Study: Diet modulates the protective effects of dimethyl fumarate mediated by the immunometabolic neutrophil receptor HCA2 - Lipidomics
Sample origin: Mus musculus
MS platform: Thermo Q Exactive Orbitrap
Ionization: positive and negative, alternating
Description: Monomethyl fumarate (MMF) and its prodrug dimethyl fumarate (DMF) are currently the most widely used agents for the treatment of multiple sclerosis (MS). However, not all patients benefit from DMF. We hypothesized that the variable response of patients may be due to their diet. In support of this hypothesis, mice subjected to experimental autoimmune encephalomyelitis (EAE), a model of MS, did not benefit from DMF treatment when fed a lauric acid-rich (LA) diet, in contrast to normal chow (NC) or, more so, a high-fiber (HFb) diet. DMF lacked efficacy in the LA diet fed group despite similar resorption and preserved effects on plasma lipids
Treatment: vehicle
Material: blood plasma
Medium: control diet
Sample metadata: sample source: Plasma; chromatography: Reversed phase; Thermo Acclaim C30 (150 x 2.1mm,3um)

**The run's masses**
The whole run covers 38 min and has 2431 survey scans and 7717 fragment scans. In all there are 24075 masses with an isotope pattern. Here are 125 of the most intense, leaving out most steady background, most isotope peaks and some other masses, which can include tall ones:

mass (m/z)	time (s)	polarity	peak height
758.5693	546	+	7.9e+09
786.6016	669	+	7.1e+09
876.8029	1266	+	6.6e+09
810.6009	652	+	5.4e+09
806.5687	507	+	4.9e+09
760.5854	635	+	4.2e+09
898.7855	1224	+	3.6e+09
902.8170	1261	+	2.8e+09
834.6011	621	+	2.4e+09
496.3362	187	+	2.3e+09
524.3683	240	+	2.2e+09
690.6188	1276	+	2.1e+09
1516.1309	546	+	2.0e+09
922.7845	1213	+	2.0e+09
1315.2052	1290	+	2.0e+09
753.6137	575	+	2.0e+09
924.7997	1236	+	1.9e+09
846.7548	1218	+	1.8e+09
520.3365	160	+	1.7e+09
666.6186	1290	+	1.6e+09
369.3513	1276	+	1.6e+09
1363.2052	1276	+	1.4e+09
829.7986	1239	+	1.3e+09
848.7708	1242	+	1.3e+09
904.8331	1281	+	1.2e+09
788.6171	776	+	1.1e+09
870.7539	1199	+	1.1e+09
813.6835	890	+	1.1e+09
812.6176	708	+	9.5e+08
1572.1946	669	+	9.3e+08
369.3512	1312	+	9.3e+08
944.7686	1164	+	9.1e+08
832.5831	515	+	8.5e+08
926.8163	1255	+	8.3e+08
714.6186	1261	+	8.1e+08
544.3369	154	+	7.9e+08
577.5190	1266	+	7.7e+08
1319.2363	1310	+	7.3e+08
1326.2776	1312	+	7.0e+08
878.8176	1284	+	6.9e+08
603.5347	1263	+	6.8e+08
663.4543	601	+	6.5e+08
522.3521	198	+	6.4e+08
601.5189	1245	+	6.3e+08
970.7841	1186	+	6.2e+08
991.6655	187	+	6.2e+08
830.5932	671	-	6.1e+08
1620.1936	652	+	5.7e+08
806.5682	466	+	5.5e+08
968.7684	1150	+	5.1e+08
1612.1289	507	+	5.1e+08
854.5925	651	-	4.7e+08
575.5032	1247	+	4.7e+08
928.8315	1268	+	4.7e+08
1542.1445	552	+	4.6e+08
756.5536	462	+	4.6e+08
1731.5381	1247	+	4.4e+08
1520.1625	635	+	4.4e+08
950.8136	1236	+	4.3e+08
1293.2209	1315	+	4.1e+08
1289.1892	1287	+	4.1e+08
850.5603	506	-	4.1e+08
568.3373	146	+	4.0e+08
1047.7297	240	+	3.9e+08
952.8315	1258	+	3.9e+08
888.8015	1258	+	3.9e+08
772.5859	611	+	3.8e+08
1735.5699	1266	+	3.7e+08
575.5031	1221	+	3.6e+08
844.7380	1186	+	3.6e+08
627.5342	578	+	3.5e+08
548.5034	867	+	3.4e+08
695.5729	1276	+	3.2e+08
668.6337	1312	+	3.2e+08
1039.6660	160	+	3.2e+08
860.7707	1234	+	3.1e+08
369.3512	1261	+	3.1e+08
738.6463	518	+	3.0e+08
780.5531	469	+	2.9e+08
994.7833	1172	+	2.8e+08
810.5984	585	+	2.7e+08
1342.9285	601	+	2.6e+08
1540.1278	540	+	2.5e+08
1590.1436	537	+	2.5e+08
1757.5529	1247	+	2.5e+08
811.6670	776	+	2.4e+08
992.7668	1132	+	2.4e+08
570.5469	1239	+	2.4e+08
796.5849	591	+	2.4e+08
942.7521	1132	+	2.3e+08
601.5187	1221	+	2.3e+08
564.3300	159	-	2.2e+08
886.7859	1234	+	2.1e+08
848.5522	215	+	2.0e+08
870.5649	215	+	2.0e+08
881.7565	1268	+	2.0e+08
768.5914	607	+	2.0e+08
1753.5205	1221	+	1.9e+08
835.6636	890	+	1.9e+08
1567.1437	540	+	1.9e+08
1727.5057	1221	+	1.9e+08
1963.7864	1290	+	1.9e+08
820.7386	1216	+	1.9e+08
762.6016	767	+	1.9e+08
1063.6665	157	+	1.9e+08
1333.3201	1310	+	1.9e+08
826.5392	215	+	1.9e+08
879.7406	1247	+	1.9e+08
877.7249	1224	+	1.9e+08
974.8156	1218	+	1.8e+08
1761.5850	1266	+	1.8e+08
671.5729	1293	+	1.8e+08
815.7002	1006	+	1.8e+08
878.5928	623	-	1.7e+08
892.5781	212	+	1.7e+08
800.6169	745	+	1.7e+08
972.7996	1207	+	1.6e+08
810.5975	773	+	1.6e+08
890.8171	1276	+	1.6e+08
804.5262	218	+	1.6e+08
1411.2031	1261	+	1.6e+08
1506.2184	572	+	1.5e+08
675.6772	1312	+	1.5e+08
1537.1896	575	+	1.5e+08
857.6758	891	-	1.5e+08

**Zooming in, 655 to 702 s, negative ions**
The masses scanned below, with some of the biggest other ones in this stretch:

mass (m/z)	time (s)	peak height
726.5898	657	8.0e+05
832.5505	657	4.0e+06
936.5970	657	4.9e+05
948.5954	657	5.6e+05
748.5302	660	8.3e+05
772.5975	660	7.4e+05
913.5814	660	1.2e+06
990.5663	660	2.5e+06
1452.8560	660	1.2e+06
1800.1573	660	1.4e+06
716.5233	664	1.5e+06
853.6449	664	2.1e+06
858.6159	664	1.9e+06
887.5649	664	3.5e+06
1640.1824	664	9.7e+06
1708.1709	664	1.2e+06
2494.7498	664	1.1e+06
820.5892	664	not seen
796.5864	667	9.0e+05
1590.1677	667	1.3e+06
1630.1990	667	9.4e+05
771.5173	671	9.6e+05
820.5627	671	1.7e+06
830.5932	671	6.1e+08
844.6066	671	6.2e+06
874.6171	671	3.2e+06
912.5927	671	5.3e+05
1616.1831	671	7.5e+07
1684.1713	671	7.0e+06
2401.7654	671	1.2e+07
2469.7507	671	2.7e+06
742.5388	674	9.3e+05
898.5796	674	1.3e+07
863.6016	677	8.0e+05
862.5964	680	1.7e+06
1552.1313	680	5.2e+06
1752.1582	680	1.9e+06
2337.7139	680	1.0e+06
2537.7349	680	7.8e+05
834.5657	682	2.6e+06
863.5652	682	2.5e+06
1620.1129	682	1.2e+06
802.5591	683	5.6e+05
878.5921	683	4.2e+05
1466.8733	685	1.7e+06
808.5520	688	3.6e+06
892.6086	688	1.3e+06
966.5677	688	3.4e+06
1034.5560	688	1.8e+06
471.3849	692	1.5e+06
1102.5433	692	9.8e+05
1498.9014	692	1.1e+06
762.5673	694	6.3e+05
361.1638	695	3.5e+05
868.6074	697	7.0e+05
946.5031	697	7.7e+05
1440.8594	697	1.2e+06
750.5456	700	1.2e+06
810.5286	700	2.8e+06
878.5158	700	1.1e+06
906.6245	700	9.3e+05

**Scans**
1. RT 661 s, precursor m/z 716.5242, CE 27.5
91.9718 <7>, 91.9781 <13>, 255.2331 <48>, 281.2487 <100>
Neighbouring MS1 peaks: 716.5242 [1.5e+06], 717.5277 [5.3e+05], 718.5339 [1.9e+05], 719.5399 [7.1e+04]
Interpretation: Lipid: PE 16:0_18:1 (C39H76NO8P, [M-H]-).
Peak assignments: 255.2331: C16H31O2-; 281.2487: C18H33O2-

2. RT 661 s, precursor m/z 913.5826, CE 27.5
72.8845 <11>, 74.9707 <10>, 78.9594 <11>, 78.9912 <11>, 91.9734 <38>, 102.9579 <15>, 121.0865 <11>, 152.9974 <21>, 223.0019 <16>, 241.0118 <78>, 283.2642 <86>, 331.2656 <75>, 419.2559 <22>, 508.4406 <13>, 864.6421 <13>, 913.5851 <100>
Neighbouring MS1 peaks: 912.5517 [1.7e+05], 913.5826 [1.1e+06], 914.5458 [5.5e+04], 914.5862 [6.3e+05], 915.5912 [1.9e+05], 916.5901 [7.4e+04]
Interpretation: phosphatidylinositol; PI 18:0_22:4; C49H87O13P; [M-H]-.
Peak assignments: 78.9594: O3P-; 121.0865: C5H13O3-; 152.9974: C3H6O5P-; 223.0019: C6H8O7P-; 241.0118: C6H10O8P-; 283.2642: C18H35O2-; 331.2656: C22H35O2-; 913.5851: C49H86O13P- precursor

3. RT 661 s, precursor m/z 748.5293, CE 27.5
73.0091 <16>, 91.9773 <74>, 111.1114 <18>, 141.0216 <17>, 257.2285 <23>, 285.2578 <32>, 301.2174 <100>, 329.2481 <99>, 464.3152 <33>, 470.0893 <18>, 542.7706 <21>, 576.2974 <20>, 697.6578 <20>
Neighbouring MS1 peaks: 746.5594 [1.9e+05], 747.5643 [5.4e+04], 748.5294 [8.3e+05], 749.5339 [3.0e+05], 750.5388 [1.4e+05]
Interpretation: Likely formula C43H76NO7P ([M-H]-, ion C43H75NO7P-). Class: Glycerophospholipids.
Peak assignments: 257.2285: C19H29-; 285.2578: C21H33-; 301.2174: C20H29O2-; 329.2481: C22H33O2-; 464.3152: C23H47NO6P-

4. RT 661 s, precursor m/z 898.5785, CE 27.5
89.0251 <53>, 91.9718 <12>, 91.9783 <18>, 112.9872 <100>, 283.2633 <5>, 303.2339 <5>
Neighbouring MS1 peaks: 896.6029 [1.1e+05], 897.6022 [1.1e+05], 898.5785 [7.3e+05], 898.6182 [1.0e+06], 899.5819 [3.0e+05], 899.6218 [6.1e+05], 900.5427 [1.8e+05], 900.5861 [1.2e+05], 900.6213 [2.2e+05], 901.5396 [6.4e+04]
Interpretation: Tentative composition C46H86NNaO12P-. Another ion of the same compound would help confirm this. The spectrum may be mixed.
Peak assignments: 89.0251: C3H5O3-; 283.2633: C18H35O2-

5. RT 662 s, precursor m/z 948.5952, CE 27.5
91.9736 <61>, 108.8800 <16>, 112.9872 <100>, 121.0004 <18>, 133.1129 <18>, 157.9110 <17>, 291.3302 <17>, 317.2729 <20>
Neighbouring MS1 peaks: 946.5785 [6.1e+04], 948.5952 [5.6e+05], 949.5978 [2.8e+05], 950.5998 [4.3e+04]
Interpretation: Tentative composition C50H88NNaO12P-. Another ion of the same compound would help confirm this.

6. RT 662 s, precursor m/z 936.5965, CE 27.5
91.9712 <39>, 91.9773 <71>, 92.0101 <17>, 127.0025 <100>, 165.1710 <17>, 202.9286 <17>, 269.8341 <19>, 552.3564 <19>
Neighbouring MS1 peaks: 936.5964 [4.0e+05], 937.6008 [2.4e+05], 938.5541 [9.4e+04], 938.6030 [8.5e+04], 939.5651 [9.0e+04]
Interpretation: Tentative composition C49H88NNaO12P-. Another ion of the same compound would help confirm this. Some main peaks are unassigned, so the spectrum may be mixed.

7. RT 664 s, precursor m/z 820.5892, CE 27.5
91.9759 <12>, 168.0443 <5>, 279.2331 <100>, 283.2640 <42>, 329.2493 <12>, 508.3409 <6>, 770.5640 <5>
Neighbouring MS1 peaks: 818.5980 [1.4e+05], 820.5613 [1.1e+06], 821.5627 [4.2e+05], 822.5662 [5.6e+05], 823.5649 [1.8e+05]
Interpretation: Tentative composition C47H83NO8P-.
Candidates for C47H84NO8P [M-H]-, with the chance of each: CCCCCC=CCC=CCC=CCC=CCC=CCCC(=O)OCC(COP(=O)(O)OCCN(C)C)OC(=O)CCCCCCCCCCCCCCCCC: 0.37; CCC=CCC=CCC=CCC=CCC=CCCCCCC(=O)OCC(COP(=O)(O)OCCN(C)C)OC(=O)CCCCCCCCCCCCCCCCC: 0.05; CCCCCC=CCC=CCCCCCCC=COCC(COP(=O)(O)OCCNC(=O)CCCCC)OC(=O)CCCCCCCC=CCC=CCCCCC: 0.03; not listed: 0.55
Peak assignments: 168.0443: C4H11NO4P-; 279.2331: C18H31O2-; 283.2640: C18H35O2-; 329.2493: C22H33O2-; 508.3409: C25H51NO7P-

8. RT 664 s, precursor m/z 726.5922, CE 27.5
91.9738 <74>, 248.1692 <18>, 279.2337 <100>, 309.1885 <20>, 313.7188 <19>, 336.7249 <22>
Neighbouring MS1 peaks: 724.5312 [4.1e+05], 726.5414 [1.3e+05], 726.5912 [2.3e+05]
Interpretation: Ion formula C42H80NO8-; adduct and structure open. This scan alone may not settle the call.

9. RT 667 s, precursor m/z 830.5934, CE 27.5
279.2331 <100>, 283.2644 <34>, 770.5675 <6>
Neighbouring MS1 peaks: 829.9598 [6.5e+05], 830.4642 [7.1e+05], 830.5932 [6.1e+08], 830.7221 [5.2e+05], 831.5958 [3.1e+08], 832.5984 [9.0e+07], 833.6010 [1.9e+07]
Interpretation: Fragments are those of a phosphatidylcholine. Mass fits PC 18:0_18:2, C44H84NO8P, as [M+HCOO]-.
Peak assignments: 279.2331: C18H31O2-; 283.2644: C18H35O2-; 770.5675: C43H81NO8P- (C2H4O2 lost)

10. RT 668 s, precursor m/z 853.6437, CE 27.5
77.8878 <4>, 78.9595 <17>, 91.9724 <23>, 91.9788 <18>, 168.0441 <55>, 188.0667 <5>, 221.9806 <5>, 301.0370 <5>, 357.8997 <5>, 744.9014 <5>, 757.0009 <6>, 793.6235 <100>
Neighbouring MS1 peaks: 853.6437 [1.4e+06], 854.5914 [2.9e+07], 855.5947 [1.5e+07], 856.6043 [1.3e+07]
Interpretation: Likely the lipid SM 42:4;O2 (C47H89N2O6P, [M+HCOO]-).
Peak assignments: 78.9595: O3P-; 168.0441: C4H11NO4P-; 221.9806: C5H5NO7P-; 793.6235: C46H86N2O6P- (C2H4O2 lost)

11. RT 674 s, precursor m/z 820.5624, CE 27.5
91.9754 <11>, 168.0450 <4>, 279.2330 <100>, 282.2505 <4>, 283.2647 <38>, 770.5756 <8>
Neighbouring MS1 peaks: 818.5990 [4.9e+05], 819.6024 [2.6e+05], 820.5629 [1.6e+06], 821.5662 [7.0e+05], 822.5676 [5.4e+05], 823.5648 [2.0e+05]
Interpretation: Elutes with scan 9, and together they fit one molecule, C44H84NO8P, as [M+HCOO]- there and [M+Cl]- here. Tentatively the lipid PC 36:2 (C44H84NO8P, [M+Cl]-).
Peak assignments: 279.2330: C18H31O2-; 283.2647: C18H35O2-

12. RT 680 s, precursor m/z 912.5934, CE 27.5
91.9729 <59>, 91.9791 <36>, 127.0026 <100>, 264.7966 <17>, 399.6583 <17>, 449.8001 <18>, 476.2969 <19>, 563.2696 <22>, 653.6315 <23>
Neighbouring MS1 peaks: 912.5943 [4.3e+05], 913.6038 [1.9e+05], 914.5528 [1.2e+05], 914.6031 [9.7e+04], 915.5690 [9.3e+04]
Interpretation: Tentative composition C47H88NNaO12P-. Another ion of the same compound would help confirm this.
Peak assignments: 127.0026: C3H4NaO4-; 653.6315: C45H81O2-

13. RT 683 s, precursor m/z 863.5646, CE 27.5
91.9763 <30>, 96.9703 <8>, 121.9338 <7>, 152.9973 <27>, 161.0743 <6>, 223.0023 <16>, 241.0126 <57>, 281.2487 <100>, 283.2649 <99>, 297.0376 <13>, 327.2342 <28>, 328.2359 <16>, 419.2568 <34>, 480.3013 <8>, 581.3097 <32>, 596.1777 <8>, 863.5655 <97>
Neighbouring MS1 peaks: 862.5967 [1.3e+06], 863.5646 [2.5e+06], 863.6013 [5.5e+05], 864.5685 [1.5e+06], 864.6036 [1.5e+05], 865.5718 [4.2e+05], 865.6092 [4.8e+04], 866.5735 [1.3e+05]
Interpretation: PI 18:0_18:1, C45H85O13P, [M-H]-; phosphatidylinositol by its class-specific fragments.
Peak assignments: 96.9703: H2O4P-; 152.9973: C3H6O5P-; 223.0023: C6H8O7P-; 241.0126: C6H10O8P-; 281.2487: C18H33O2-; 283.2649: C18H35O2-; 419.2568: C21H40O6P-; 581.3097: C27H50O11P-; 863.5655: C45H84O13P- precursor

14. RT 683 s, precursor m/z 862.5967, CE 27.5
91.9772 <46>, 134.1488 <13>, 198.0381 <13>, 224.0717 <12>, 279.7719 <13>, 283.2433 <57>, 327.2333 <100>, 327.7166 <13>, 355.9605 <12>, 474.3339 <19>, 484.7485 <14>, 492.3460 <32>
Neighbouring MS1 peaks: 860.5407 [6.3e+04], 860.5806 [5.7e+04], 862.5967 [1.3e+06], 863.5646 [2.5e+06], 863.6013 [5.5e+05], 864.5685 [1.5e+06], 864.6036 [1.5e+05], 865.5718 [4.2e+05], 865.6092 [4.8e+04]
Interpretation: [M+HCOO]- of PC O-40:7, C48H84NO7P.
Peak assignments: 283.2433: C21H31-

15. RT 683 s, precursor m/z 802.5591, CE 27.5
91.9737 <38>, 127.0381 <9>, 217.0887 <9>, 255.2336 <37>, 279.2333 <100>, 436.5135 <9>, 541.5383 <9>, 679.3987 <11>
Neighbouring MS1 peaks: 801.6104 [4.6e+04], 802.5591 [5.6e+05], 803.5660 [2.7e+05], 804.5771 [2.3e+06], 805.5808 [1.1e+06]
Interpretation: Tentatively the lipid PC 34:2 (C42H80NO8P, [M+HCOO]-).
Peak assignments: 217.0887: C13H13O3-; 255.2336: C16H31O2-; 279.2333: C18H31O2-; 541.5383: C38H69O-

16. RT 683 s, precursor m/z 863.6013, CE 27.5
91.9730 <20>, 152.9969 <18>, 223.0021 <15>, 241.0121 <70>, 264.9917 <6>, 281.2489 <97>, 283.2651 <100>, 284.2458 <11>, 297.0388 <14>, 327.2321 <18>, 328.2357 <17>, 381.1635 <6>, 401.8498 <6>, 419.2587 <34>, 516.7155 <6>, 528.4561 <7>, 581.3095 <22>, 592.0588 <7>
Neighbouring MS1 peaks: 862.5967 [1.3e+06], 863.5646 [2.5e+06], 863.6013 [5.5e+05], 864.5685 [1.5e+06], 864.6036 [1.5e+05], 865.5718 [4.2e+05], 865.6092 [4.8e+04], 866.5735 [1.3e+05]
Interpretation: [M-H]- of PI O-37:1, C46H89O12P.
Peak assignments: 152.9969: C3H6O5P-; 223.0021: C6H8O7P-; 241.0121: C6H10O8P-; 264.9917: C11H6O6P-; 281.2489: C18H33O2-; 283.2651: C18H35O2-; 297.0388: C9H14O9P-; 581.3095: C27H50O11P-

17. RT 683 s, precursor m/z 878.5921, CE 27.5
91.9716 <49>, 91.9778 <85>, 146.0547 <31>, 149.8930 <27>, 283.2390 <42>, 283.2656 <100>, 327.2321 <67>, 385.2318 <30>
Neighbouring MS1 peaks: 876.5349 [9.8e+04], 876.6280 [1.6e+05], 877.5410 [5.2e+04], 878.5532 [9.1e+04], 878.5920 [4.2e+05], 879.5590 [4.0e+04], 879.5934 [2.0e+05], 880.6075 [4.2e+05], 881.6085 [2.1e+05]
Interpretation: Likely formula C48H84NO8P ([M+HCOO]-, ion C49H85NO10P-). Some main peaks are unassigned, so the spectrum may be mixed.

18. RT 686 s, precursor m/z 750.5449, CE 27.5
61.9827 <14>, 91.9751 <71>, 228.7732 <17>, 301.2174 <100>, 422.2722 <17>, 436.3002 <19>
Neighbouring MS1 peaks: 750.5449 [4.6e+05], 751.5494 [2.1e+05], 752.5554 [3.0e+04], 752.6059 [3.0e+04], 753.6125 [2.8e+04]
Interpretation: Likely formula C43H78NO7P ([M-H]-, ion C43H77NO7P-).
Peak assignments: 301.2174: C20H29O2-; 422.2722: C20H41NO6P-; 436.3002: C25H43NO3P-

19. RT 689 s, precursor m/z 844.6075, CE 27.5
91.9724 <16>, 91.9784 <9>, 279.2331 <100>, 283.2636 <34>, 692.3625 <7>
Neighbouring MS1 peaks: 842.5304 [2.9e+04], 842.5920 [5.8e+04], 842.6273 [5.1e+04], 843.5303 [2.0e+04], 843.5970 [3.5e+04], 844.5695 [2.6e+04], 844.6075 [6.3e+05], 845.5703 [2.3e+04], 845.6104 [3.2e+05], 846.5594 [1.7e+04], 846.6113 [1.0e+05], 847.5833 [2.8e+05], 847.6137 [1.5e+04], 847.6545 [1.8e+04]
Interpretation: Ion formula C46H87NO10P-; adduct and structure open. Class: Glycerophospholipids.
Peak assignments: 279.2331: C18H31O2-; 283.2636: C18H35O2-

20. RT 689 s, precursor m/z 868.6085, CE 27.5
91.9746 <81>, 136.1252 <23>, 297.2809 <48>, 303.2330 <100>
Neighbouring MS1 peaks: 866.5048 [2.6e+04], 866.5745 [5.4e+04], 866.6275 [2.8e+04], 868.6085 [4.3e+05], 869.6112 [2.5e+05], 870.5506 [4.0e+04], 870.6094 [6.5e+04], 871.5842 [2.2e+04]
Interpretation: Likely formula C47H86NO8P ([M+HCOO]-, ion C48H87NO10P-). Class: Glycerophospholipids.
Peak assignments: 297.2809: C19H37O2-; 303.2330: C20H31O2-

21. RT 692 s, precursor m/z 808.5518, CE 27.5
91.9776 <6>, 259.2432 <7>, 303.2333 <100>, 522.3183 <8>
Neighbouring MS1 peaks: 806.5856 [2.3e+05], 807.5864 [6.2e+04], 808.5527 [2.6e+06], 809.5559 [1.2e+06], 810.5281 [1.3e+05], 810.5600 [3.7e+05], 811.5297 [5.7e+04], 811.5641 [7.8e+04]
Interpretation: Likely formula C45H80NO9P ([M-H]-, ion C45H79NO9P-). Class: Glycerophospholipids.
Candidates for C45H80NO9P [M-H]-, with the chance of each: CCCCCC=CCC=CCC=CCC=CCCCC(=O)OC(COC(C)=O)COP(=O)(O)OCCNC(=O)CCCCCCCCCCCCCCCCC: 0.19; CCCCCC=CCC=CCC=CCC=CCCCC(=O)OCC(COP(=O)(O)OCCNC(=O)CCCCCCCCCCCCCCCCC)OC(C)=O: 0.12; CCCCCC=CCC=CCC=CCC=CCCCC(=O)OCC(COP(=O)(O)OCCNC(=O)CCCCCCC)OC(=O)CCCCCCCCCCC: 0.03; CCCCCC=CCC=CCC=CCC=CCCCC(=O)OCC(COP(=O)(O)OCCNC(=O)CCCCC)OC(=O)CCCCCCCCCCCCC: 0.03; not listed: 0.63
Peak assignments: 259.2432: C19H31-; 303.2333: C20H31O2-; 522.3183: C25H49NO8P-

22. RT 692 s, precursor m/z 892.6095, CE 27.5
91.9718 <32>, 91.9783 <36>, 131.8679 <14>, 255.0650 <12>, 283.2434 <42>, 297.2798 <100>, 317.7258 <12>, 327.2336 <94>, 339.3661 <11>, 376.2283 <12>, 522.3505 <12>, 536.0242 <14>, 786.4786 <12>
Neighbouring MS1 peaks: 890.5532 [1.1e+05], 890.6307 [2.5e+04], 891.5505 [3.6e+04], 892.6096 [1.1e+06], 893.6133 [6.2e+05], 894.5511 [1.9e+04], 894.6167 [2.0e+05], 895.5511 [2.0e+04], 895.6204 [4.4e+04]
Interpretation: Tentative composition C50H87NO10P-.
Peak assignments: 283.2434: C21H31-; 297.2798: C19H37O2-; 339.3661: C23H47O-

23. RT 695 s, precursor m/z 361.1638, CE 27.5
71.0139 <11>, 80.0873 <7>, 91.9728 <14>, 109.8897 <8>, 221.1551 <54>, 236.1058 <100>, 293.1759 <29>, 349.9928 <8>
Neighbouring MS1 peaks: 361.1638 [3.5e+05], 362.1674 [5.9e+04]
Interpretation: Candidate ion formulas, none certain: C20H25O6-, score 0.58. Top candidate: [M-H]- of C20H26O6. Assuming C20H25O6-: assigned ions: 221.1551 C14H21O2-, 71.0139 C3H3O2-. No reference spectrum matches.

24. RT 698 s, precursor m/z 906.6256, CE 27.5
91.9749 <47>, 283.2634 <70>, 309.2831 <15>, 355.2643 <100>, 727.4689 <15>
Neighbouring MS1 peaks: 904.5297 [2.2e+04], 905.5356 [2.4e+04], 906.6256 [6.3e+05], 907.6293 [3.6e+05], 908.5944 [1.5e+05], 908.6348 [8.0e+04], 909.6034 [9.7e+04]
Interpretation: [M+HCOO]- of PC 42:6, C50H88NO8P. This scan alone may not settle the call.
Peak assignments: 283.2634: C18H35O2-; 309.2831: C20H37O2-

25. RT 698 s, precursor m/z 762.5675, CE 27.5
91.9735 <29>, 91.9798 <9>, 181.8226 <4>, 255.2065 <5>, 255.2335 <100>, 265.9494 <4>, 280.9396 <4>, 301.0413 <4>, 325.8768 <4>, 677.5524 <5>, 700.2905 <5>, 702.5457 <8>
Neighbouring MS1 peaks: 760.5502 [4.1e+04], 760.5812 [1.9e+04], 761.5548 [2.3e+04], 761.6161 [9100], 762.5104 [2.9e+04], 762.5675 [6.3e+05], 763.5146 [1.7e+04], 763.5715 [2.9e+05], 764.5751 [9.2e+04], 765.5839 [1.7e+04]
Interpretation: Likely formula C40H80NO7P ([M+HCOO]-, ion C41H81NO9P-). Class: Glycerophospholipids. This scan alone may not settle the call.
Peak assignments: 255.2335: C16H31O2-; 677.5524: C38H78O7P- (C3H3NO2 lost); 702.5457: C39H77NO7P- (C2H4O2 lost)

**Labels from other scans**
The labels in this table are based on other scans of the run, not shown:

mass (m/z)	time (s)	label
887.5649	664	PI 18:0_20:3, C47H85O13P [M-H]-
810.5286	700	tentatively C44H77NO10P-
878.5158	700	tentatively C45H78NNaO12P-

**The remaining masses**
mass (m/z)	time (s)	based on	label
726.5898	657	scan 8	probably C42H80NO8-
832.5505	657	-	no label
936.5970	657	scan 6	tentatively C49H88NNaO12P- (the spectrum may be mixed)
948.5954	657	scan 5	tentatively C50H88NNaO12P-
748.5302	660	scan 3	probably C43H76NO7P [M-H]-
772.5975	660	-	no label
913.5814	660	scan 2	PI 18:0_22:4, C49H87O13P [M-H]-
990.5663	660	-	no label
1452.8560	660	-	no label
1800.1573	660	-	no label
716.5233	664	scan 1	PE 16:0_18:1, C39H76NO8P [M-H]-
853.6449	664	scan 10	likely SM 42:4;O2, C47H89N2O6P [M+HCOO]-
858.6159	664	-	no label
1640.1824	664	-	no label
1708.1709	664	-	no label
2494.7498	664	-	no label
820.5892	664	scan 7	tentatively C47H83NO8P- (not in the survey scan, so doubtful)
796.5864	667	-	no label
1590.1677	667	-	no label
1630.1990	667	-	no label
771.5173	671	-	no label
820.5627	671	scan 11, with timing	probably [M+Cl]- of the molecule that gives 830.5932 (PC 18:0_18:2)
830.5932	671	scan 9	PC 18:0_18:2, C44H84NO8P [M+HCOO]-
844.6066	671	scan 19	C46H87NO10P-
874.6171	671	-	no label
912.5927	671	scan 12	tentatively C47H88NNaO12P-
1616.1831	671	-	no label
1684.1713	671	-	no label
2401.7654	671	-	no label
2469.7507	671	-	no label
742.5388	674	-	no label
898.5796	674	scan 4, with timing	probably [M+HCOO+HCOONa]- of the molecule that gives 830.5932 (PC 18:0_18:2)
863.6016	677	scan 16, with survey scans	probably an isotope peak of 862.5964, and not the ion that its scan alone suggests
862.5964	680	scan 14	PC O-40:7, C48H84NO7P [M+HCOO]-
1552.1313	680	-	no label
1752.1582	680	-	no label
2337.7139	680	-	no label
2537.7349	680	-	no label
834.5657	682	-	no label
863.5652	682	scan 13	PI 18:0_18:1, C45H85O13P [M-H]-
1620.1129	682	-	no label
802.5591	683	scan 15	tentatively PC 34:2, C42H80NO8P [M+HCOO]-
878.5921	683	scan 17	probably C48H84NO8P [M+HCOO]- (the spectrum may be mixed)
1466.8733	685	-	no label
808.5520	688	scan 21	probably C45H80NO9P [M-H]-
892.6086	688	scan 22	tentatively C50H87NO10P-
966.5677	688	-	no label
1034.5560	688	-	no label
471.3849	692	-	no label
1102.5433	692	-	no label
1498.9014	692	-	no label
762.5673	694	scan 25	probably C40H80NO7P [M+HCOO]-
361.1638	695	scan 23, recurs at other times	no label (perhaps background, or a peak's tail)
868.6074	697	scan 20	probably C47H86NO8P [M+HCOO]-
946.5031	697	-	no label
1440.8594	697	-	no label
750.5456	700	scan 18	probably C43H78NO7P [M-H]-
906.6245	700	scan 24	likely PC 42:6, C50H88NO8P [M+HCOO]-

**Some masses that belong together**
- At 671 s, 3 masses probably come from one molecule, PC 18:0_18:2 (C44H84NO8P): 830.5932 [M+HCOO]-, 820.5627 [M+Cl]- and 898.5796 [M+HCOO+HCOONa]-.